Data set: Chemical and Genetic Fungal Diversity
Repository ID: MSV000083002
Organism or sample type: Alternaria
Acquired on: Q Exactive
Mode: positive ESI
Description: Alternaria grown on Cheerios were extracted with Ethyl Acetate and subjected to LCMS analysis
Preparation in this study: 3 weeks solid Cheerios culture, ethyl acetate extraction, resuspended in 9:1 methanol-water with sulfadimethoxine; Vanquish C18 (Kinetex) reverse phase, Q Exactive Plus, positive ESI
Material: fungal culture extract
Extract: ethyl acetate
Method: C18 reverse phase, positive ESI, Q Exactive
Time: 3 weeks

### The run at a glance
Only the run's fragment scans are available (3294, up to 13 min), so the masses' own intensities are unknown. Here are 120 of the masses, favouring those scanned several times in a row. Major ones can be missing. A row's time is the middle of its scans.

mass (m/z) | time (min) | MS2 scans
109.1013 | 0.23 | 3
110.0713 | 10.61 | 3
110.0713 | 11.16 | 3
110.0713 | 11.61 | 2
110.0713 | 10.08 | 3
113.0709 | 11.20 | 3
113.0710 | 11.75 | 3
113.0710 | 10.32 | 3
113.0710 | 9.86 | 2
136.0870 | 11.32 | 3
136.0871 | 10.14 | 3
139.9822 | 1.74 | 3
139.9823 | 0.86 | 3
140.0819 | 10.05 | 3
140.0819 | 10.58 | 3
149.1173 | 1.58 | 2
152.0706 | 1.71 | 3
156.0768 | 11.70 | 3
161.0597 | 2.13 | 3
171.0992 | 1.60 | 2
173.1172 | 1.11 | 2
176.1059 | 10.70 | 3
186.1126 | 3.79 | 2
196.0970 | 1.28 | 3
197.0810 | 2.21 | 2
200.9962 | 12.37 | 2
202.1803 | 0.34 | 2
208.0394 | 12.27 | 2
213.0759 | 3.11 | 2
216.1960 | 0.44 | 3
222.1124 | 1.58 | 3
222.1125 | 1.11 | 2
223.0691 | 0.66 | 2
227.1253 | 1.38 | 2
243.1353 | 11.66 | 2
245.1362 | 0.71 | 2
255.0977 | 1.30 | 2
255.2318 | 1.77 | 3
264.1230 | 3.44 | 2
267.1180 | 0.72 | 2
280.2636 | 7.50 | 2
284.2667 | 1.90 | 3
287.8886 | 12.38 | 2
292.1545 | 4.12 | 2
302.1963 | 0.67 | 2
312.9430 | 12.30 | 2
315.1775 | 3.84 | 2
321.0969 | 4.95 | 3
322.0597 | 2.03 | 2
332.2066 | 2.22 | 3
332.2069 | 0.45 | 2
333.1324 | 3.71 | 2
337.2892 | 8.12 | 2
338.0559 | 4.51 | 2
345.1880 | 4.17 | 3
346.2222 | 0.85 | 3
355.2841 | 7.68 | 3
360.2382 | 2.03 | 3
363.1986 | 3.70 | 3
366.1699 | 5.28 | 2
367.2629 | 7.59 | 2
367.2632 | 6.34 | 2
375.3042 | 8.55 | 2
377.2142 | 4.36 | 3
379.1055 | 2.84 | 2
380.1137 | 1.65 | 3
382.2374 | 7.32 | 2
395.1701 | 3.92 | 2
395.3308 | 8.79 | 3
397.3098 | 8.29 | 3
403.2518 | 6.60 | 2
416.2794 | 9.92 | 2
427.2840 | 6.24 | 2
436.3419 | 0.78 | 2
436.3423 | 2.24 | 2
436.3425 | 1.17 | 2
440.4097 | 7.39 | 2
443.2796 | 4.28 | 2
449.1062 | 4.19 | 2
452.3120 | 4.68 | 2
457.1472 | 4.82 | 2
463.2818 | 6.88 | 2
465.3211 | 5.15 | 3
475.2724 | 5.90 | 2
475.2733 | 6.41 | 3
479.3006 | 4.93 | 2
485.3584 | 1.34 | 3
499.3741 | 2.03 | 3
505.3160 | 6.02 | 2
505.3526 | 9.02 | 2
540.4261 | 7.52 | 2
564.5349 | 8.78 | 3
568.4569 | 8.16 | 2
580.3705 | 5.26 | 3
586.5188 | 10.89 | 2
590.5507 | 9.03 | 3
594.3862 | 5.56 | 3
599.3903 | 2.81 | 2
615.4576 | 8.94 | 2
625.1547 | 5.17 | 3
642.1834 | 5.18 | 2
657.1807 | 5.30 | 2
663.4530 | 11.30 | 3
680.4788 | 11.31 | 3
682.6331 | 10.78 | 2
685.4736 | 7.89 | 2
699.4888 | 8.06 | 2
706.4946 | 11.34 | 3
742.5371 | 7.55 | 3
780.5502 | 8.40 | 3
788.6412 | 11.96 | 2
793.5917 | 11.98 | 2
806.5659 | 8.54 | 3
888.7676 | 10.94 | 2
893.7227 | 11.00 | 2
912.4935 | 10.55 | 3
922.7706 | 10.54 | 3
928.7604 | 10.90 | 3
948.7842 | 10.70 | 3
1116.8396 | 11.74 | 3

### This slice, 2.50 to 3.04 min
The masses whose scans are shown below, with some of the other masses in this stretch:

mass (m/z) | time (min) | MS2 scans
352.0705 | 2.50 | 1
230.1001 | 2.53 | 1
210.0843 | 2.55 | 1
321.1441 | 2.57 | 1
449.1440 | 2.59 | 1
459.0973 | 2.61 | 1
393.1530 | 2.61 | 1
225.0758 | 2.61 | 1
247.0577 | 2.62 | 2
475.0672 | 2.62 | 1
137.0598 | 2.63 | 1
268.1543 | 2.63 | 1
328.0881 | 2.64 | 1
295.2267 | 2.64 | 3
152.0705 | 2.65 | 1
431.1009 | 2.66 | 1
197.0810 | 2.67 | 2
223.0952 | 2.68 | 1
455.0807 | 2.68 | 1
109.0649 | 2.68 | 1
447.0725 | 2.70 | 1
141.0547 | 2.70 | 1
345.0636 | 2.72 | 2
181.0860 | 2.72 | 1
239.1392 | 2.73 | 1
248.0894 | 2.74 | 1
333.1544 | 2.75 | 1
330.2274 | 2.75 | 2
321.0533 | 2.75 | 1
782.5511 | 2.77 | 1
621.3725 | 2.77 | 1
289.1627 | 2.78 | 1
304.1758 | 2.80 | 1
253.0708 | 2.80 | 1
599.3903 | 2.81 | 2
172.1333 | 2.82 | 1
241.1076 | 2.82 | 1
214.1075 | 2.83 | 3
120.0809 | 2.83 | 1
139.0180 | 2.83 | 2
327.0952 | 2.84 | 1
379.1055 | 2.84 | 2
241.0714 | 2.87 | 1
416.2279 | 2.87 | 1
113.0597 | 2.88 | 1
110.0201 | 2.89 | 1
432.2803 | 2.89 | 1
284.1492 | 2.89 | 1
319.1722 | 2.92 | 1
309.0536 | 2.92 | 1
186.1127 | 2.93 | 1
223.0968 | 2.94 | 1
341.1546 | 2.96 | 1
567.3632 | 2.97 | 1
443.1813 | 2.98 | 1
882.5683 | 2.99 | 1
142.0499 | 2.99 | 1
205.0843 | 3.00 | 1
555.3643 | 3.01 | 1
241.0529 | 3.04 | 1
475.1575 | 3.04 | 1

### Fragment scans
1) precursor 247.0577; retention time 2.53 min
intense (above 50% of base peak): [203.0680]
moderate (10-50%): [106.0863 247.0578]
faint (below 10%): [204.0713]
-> Tentative composition C11H12NaO5+.
Peak assignments:
  247.0578 C11H12NaO5+ precursor
  203.0680 C10H12NaO3+

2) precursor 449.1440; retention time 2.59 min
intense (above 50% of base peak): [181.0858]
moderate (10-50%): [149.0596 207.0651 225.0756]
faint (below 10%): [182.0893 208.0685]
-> Tentative composition C22H25O10+. This ion alone may not settle the call.
Peak assignments:
  225.0756 C11H13O5+
  207.0651 C11H11O4+
  181.0858 C10H13O3+
  149.0596 C9H9O2+

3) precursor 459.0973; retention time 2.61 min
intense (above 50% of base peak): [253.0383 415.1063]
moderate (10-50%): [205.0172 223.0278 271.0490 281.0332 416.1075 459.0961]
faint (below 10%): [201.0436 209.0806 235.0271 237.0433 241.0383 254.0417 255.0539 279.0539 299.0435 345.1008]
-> Ranked ion formulas (unconfirmed): C20H19N4O7S+, score 0.17.

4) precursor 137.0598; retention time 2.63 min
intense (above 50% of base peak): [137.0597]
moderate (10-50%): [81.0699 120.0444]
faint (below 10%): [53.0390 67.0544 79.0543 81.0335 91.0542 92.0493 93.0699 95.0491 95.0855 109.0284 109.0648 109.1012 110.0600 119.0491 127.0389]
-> Composition C8H9O2+; not identified further.

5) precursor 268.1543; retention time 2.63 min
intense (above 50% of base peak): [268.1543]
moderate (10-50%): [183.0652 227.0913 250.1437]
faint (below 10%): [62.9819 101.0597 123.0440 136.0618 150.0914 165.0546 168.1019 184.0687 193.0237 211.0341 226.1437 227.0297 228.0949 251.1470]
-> Tentative composition C14H22NO4+.
Peak assignments:
  268.1543 C14H22NO4+ precursor
  250.1437 C14H20NO3+
  226.1437 C12H20NO3+
  183.0652 C9H11O4+
  165.0546 C9H9O3+
  150.0914 C9H12NO+
  101.0597 C5H9O2+

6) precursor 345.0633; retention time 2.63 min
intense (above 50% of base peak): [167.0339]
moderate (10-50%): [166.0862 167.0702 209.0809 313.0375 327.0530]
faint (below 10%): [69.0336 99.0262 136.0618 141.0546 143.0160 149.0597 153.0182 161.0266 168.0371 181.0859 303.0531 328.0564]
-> C14H17O8S+; most likely C14H16O8S as [M+H]+. No structure assigned. A better scan would help confirm this.
Peak assignments:
  327.0530 C14H15O7S+
  313.0375 C13H13O7S+
  209.0809 C11H13O4+
  167.0702 C9H11O3+
  167.0339 C8H7O4+
  161.0266 C6H9O3S+
  153.0182 C7H5O4+

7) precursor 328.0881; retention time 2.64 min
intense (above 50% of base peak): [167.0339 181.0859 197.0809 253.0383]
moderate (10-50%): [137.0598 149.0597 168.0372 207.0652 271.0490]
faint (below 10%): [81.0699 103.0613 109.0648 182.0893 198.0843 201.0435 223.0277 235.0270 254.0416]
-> By mass alone: 109.0648 C7H9O+, 81.0699 C6H9+.

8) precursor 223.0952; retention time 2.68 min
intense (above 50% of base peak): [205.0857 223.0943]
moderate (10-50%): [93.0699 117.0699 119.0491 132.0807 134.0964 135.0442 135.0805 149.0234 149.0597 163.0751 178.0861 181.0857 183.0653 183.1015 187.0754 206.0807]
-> Mass differences fit H2O to 205.0857, C2H2O to 181.0857, C2H4O2 to 163.0751. By mass alone: 135.0805 C9H11O+, 132.0807 C9H10N+, 117.0699 C9H9+, 93.0699 C7H9+.

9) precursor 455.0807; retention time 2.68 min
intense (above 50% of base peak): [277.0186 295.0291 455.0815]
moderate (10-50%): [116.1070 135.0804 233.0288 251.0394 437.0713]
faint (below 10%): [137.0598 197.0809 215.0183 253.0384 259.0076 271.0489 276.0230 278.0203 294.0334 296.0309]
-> Mass differences fit H2O to 437.0713. By mass alone: 137.0598 C8H9O2+, 135.0804 C9H11O+, 116.1070 C6H14NO+. Ranked ion formulas (unconfirmed): C13H20N4O12P+, score 0.38; C24H15N4O4S+, score 0.23.

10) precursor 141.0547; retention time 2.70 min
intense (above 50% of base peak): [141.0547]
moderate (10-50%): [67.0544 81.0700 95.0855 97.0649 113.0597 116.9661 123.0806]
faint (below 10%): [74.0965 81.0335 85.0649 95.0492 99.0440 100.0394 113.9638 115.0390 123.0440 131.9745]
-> C7H9O3+; most likely C7H8O3 as [M+H]+. No structure assigned.
Peak assignments:
  141.0547 C7H9O3+ precursor
  123.0440 C7H7O2+
  115.0390 C5H7O3+
  113.0597 C6H9O2+
  99.0440 C5H7O2+
  97.0649 C6H9O+
  95.0492 C6H7O+
  85.0649 C5H9O+
  81.0335 C5H5O+
  67.0544 C5H7+

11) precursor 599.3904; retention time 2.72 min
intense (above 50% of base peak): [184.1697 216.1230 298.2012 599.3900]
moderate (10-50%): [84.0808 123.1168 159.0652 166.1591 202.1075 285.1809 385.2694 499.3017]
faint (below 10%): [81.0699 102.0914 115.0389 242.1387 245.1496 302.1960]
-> Tentative composition C31H55N2O9+.
Peak assignments:
  599.3900 C31H55N2O9+ precursor
  499.3017 C25H43N2O8+
  385.2694 C20H37N2O5+
  302.1960 C15H28NO5+
  298.2012 C16H28NO4+
  285.1809 C14H25N2O4+
  245.1496 C11H21N2O4+
  242.1387 C12H20NO4+
  216.1230 C10H18NO4+
  202.1075 C9H16NO4+
  184.1697 C11H22NO+
  166.1591 C11H20N+
  159.0652 C7H11O4+
  123.1168 C9H15+
  115.0389 C5H7O3+
  102.0914 C5H12NO+
  84.0808 C5H10N+
  81.0699 C6H9+

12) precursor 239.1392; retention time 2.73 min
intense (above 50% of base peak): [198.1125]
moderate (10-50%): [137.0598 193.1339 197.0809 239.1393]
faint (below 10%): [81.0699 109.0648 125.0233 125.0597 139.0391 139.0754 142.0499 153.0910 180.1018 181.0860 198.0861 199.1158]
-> Tentative composition C12H19N2O3+.
Peak assignments:
  239.1393 C12H19N2O3+ precursor
  198.1125 C10H16NO3+
  193.1339 C11H17N2O+
  181.0860 C10H13O3+
  153.0910 C9H13O2+
  137.0598 C8H9O2+

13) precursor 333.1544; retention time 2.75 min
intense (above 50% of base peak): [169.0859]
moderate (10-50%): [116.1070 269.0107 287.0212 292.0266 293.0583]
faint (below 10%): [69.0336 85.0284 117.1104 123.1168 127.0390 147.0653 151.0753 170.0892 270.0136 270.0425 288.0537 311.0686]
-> Tentative composition C15H25O8+.
Peak assignments:
  169.0859 C9H13O3+
  151.0753 C9H11O2+
  69.0336 C4H5O+

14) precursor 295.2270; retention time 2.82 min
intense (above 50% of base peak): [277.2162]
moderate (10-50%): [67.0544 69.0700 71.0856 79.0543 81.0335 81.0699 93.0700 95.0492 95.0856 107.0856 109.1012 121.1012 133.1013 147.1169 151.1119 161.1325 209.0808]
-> Tentatively the lipid FA 18:3;O (C18H30O3, [M+H]+).
Peak assignments:
  277.2162 C18H29O2+
  161.1325 C12H17+
  151.1119 C10H15O+
  147.1169 C11H15+
  133.1013 C10H13+
  121.1012 C9H13+
  109.1012 C8H13+
  107.0856 C8H11+
  95.0856 C7H11+
  95.0492 C6H7O+
  93.0700 C7H9+
  81.0699 C6H9+
  81.0335 C5H5O+
  79.0543 C6H7+
  71.0856 C5H11+
  69.0700 C5H9+
  67.0544 C5H7+

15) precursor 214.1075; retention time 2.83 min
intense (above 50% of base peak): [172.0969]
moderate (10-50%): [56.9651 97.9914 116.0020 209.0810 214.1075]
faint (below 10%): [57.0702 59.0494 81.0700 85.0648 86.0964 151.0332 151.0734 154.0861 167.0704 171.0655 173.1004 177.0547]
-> C10H16NO4+; most likely C10H15NO4 as [M+H]+. No structure assigned.

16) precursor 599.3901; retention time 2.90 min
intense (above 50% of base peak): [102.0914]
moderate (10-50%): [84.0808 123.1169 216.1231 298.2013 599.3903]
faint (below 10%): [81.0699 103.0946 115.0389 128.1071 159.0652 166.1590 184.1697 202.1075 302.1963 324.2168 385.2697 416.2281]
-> Ranked ion formulas (unconfirmed): C31H55N2O9+, score 0.65. Assuming C31H55N2O9+: assigned product ions: 385.2697 C20H37N2O5+, 302.1963 C15H28NO5+, 298.2013 C16H28NO4+, 216.1231 C10H18NO4+, 202.1075 C9H16NO4+, 184.1697 C11H22NO+, 159.0652 C7H11O4+, 128.1071 C7H14NO+, 123.1169 C9H15+, 102.0914 C5H12NO+, 84.0808 C5H10N+, 81.0699 C6H9+.

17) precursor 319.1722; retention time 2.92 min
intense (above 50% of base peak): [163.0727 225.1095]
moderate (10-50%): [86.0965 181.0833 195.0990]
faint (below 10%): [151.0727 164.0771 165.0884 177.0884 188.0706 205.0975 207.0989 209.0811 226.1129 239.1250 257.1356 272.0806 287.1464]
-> [M+H]+ of C11H22N6O5; a weak lead is COCN(CO)c1nc(NCO)nc(N(COC)COC)n1 or something close to it.
Peak assignments:
  257.1356 C9H17N6O3+
  239.1250 C9H15N6O2+
  225.1095 C8H13N6O2+
  165.0884 C6H9N6+
  163.0727 C6H7N6+
  86.0965 C5H12N+
Candidates for C11H22N6O5 [M+H]+, with the chance of each:
  COCN(CO)c1nc(NCO)nc(N(COC)COC)n1, p=30%
  COCNc1nc(N(CO)COC)nc(N(CO)COC)n1, p=24%
  something else, p=46%

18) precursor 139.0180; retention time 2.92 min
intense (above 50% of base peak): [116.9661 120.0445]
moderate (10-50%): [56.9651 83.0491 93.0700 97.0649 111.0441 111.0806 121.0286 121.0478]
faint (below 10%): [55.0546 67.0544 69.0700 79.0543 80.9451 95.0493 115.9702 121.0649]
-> By mass alone: 55.0546 C4H7+.

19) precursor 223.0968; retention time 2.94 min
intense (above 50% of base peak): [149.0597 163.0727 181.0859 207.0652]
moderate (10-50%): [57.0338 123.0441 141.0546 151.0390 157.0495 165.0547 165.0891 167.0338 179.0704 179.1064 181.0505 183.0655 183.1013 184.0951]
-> Tentative composition C12H15O4+.
Peak assignments:
  207.0652 C11H11O4+
  183.0655 C9H11O4+
  181.0859 C10H13O3+
  181.0505 C9H9O4+
  179.1064 C11H15O2+
  179.0704 C10H11O3+
  167.0338 C8H7O4+
  165.0547 C9H9O3+
  157.0495 C7H9O4+
  151.0390 C8H7O3+
  149.0597 C9H9O2+
  141.0546 C7H9O3+
  123.0441 C7H7O2+
  57.0338 C3H5O+

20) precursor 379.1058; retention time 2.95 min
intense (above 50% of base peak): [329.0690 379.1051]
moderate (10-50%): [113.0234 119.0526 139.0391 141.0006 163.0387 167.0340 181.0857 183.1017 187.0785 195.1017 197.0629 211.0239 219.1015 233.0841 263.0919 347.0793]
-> Formula C15H22O9S ([M+H]+), rings plus double bonds: 5. No structure assigned.
Peak assignments:
  379.1051 C15H23O9S+ precursor
  347.0793 C14H19O8S+
  329.0690 C14H17O7S+
  263.0919 C14H15O5+
  233.0841 C10H17O4S+
  219.1015 C13H15O3+
  211.0239 C9H7O6+
  197.0629 C10H13O2S+
  195.1017 C11H15O3+
  187.0785 C9H15O2S+
  183.1017 C10H15O3+
  181.0857 C10H13O3+
  167.0340 C8H7O4+
  163.0387 C9H7O3+
  141.0006 C6H5O2S+
  139.0391 C7H7O3+
  119.0526 C5H11OS+
  113.0234 C5H5O3+

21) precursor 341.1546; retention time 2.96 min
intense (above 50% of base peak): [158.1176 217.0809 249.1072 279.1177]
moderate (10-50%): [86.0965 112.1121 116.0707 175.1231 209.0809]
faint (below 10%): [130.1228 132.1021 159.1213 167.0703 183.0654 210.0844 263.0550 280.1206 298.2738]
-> Comes out with scan 17, and together they fit one molecule, C11H22N6O5, as [M+H]+ there and [M+Na]+ here. So this ion is probably C11H22N6NaO5+.
Peak assignments:
  279.1177 C9H16N6NaO3+
  249.1072 C8H14N6NaO2+
  217.0809 C6H11N5O4+•
  158.1176 C8H16NO2+
  132.1021 C6H14NO2+
  130.1228 C7H16NO+
  116.0707 C5H10NO2+
  112.1121 C7H14N+
  86.0965 C5H12N+
Candidates for C11H22N6O5 [M+Na]+, with the chance of each:
  COCNc1nc(N(CO)COC)nc(N(CO)COC)n1, p=20%
  COCN(CO)c1nc(NCO)nc(N(COC)COC)n1, p=17%
  something else, p=63%

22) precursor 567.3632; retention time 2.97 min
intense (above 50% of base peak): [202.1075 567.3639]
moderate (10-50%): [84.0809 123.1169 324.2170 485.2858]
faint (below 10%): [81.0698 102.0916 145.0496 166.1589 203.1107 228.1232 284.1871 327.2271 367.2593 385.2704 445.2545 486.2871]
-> C30H51N2O8+; most likely C30H50N2O8 as [M+H]+. No structure assigned.
Peak assignments:
  567.3639 C30H51N2O8+ precursor
  485.2858 C24H41N2O8+
  327.2271 C17H31N2O4+
  324.2170 C18H30NO4+
  228.1232 C11H18NO4+
  202.1075 C9H16NO4+
  166.1589 C11H20N+
  145.0496 C6H9O4+
  123.1169 C9H15+
  84.0809 C5H10N+
  81.0698 C6H9+

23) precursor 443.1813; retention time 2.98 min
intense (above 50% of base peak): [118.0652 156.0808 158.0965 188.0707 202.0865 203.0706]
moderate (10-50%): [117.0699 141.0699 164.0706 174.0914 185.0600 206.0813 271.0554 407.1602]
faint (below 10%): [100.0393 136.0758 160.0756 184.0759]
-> C23H27N2O7+; most likely C23H26N2O7 as [M+H]+. No structure assigned.
Peak assignments:
  407.1602 C23H23N2O5+
  271.0554 C10H11N2O7+
  206.0813 C11H12NO3+
  203.0706 C12H11O3+
  202.0865 C12H12NO2+
  188.0707 C11H10NO2+
  185.0600 C12H9O2+
  184.0759 C12H10NO+
  174.0914 C11H12NO+
  164.0706 C9H10NO2+
  160.0756 C10H10NO+
  158.0965 C11H12N+
  156.0808 C11H10N+
  141.0699 C11H9+
  136.0758 C8H10NO+
  118.0652 C8H8N+
  117.0699 C9H9+
  100.0393 C4H6NO2+

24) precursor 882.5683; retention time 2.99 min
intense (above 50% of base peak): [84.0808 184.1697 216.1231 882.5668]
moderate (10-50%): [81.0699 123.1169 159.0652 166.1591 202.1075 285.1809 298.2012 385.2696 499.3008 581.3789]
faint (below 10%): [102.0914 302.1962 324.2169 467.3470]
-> By mass alone: 166.1591 C11H20N+, 159.0652 C7H11O4+, 123.1169 C9H15+, 102.0914 C5H12NO+, 84.0808 C5H10N+, 81.0699 C6H9+. Possible markers: 84.0808 (lysine or pipecolate immonium).

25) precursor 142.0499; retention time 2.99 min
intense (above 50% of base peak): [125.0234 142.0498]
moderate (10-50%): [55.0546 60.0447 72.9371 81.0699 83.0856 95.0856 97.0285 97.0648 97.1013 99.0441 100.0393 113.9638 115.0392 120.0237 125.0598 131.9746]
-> Tentative composition C6H8NO3+. A better scan would help confirm this.
Peak assignments:
  142.0498 C6H8NO3+ precursor
  125.0234 C6H5O3+
  115.0392 C5H7O3+
  100.0393 C4H6NO2+
  99.0441 C5H7O2+
  97.0285 C5H5O2+
  60.0447 C2H6NO+
  55.0546 C4H7+

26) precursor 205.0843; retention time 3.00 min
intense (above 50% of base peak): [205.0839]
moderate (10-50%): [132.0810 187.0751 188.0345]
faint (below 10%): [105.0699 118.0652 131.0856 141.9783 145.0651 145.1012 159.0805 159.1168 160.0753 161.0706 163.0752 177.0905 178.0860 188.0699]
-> Tentative composition C10H14NaO3+. A better scan would help confirm this.

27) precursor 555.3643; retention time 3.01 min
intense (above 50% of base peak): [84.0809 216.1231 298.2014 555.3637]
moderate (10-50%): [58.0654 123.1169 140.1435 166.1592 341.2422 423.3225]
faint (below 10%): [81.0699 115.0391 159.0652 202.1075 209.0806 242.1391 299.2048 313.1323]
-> C29H51N2O8+; most likely C29H50N2O8 as [M+H]+. No structure assigned.
Peak assignments:
  555.3637 C29H51N2O8+ precursor
  423.3225 C24H43N2O4+
  298.2014 C16H28NO4+
  242.1391 C12H20NO4+
  216.1231 C10H18NO4+
  209.0806 C11H13O4+
  202.1075 C9H16NO4+
  166.1592 C11H20N+
  159.0652 C7H11O4+
  140.1435 C9H18N+
  123.1169 C9H15+
  115.0391 C5H7O3+
  84.0809 C5H10N+
  81.0699 C6H9+
  58.0654 C3H8N+

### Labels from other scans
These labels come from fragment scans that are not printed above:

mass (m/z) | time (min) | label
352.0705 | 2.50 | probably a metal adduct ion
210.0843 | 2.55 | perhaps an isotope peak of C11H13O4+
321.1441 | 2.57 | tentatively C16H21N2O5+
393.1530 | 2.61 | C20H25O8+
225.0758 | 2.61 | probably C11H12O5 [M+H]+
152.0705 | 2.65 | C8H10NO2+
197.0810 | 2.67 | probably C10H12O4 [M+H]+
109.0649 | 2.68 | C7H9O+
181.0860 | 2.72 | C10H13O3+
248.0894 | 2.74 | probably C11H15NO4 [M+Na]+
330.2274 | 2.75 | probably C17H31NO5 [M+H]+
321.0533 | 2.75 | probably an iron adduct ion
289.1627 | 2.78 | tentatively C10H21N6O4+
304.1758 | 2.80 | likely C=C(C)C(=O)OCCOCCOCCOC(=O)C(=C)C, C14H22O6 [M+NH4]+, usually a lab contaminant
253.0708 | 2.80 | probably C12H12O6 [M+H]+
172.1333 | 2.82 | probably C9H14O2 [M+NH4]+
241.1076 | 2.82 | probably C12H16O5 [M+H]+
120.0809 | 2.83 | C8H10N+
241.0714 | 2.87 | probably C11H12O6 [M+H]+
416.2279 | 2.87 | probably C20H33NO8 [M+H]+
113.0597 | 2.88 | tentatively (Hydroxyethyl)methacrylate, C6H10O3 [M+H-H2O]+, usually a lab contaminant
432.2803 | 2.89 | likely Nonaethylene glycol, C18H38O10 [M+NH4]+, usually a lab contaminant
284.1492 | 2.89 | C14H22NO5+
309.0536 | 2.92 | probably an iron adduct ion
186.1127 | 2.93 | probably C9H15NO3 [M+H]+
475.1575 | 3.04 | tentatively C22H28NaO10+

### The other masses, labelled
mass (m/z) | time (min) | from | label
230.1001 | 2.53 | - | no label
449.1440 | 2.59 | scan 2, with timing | probably [2M+H]+ of the molecule that gives 225.0758 (C11H12O5)
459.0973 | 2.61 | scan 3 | no label
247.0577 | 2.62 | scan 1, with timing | probably [M+Na]+ of the molecule that gives 225.0758 (C11H12O5)
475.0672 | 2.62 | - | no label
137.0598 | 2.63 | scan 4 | probably C8H9O2+
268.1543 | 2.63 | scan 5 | tentatively C14H22NO4+
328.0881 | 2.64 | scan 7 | no label
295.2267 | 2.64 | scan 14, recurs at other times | tentatively FA 18:3;O, C18H30O3 [M+H]+ (perhaps background, or a peak's tail)
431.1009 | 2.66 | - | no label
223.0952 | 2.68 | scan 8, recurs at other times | no label (perhaps background, or a peak's tail)
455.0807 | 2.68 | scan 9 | no label
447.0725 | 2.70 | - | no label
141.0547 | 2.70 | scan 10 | probably C7H8O3 [M+H]+
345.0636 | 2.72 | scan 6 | probably C14H16O8S [M+H]+
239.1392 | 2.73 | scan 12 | tentatively C12H19N2O3+
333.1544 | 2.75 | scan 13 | tentatively C15H25O8+
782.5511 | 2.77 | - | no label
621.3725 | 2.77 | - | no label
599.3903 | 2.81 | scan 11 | tentatively C31H55N2O9+
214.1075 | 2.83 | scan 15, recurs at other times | probably C10H15NO4 [M+H]+ (perhaps background, or a peak's tail)
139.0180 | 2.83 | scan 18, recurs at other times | no label (perhaps background, or a peak's tail)
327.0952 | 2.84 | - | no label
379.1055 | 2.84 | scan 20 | probably C15H22O9S [M+H]+
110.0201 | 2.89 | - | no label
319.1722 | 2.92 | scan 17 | tentatively COCN(CO)c1nc(NCO)nc(N(COC)COC)n1 or an isomer, C11H22N6O5 [M+H]+, usually a lab contaminant
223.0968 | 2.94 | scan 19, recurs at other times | tentatively C12H15O4+ (perhaps background, or a peak's tail)
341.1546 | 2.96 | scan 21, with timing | probably [M+Na]+ of the molecule that gives 319.1722 (tentatively COCN(CO)c1nc(NCO)nc(N(COC)COC)n1 or an isomer), usually a lab contaminant
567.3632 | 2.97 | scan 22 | probably C30H50N2O8 [M+H]+
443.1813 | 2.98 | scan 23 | probably C23H26N2O7 [M+H]+
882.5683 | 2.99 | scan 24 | no label
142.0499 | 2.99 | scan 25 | tentatively C6H8NO3+
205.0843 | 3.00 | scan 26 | tentatively C10H14NaO3+
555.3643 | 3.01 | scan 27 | probably C29H50N2O8 [M+H]+
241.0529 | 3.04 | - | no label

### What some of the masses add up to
- At 2.61 min, 3 masses probably come from one molecule, C11H12O5: 225.0758 [M+H]+, 247.0577 [M+Na]+ and 449.1440 [2M+H]+.
- At 2.92 min, 2 masses probably come from one molecule, tentatively COCN(CO)c1nc(NCO)nc(N(COC)COC)n1 or an isomer (C11H22N6O5), usually a lab contaminant: 319.1722 [M+H]+ and 341.1546 [M+Na]+.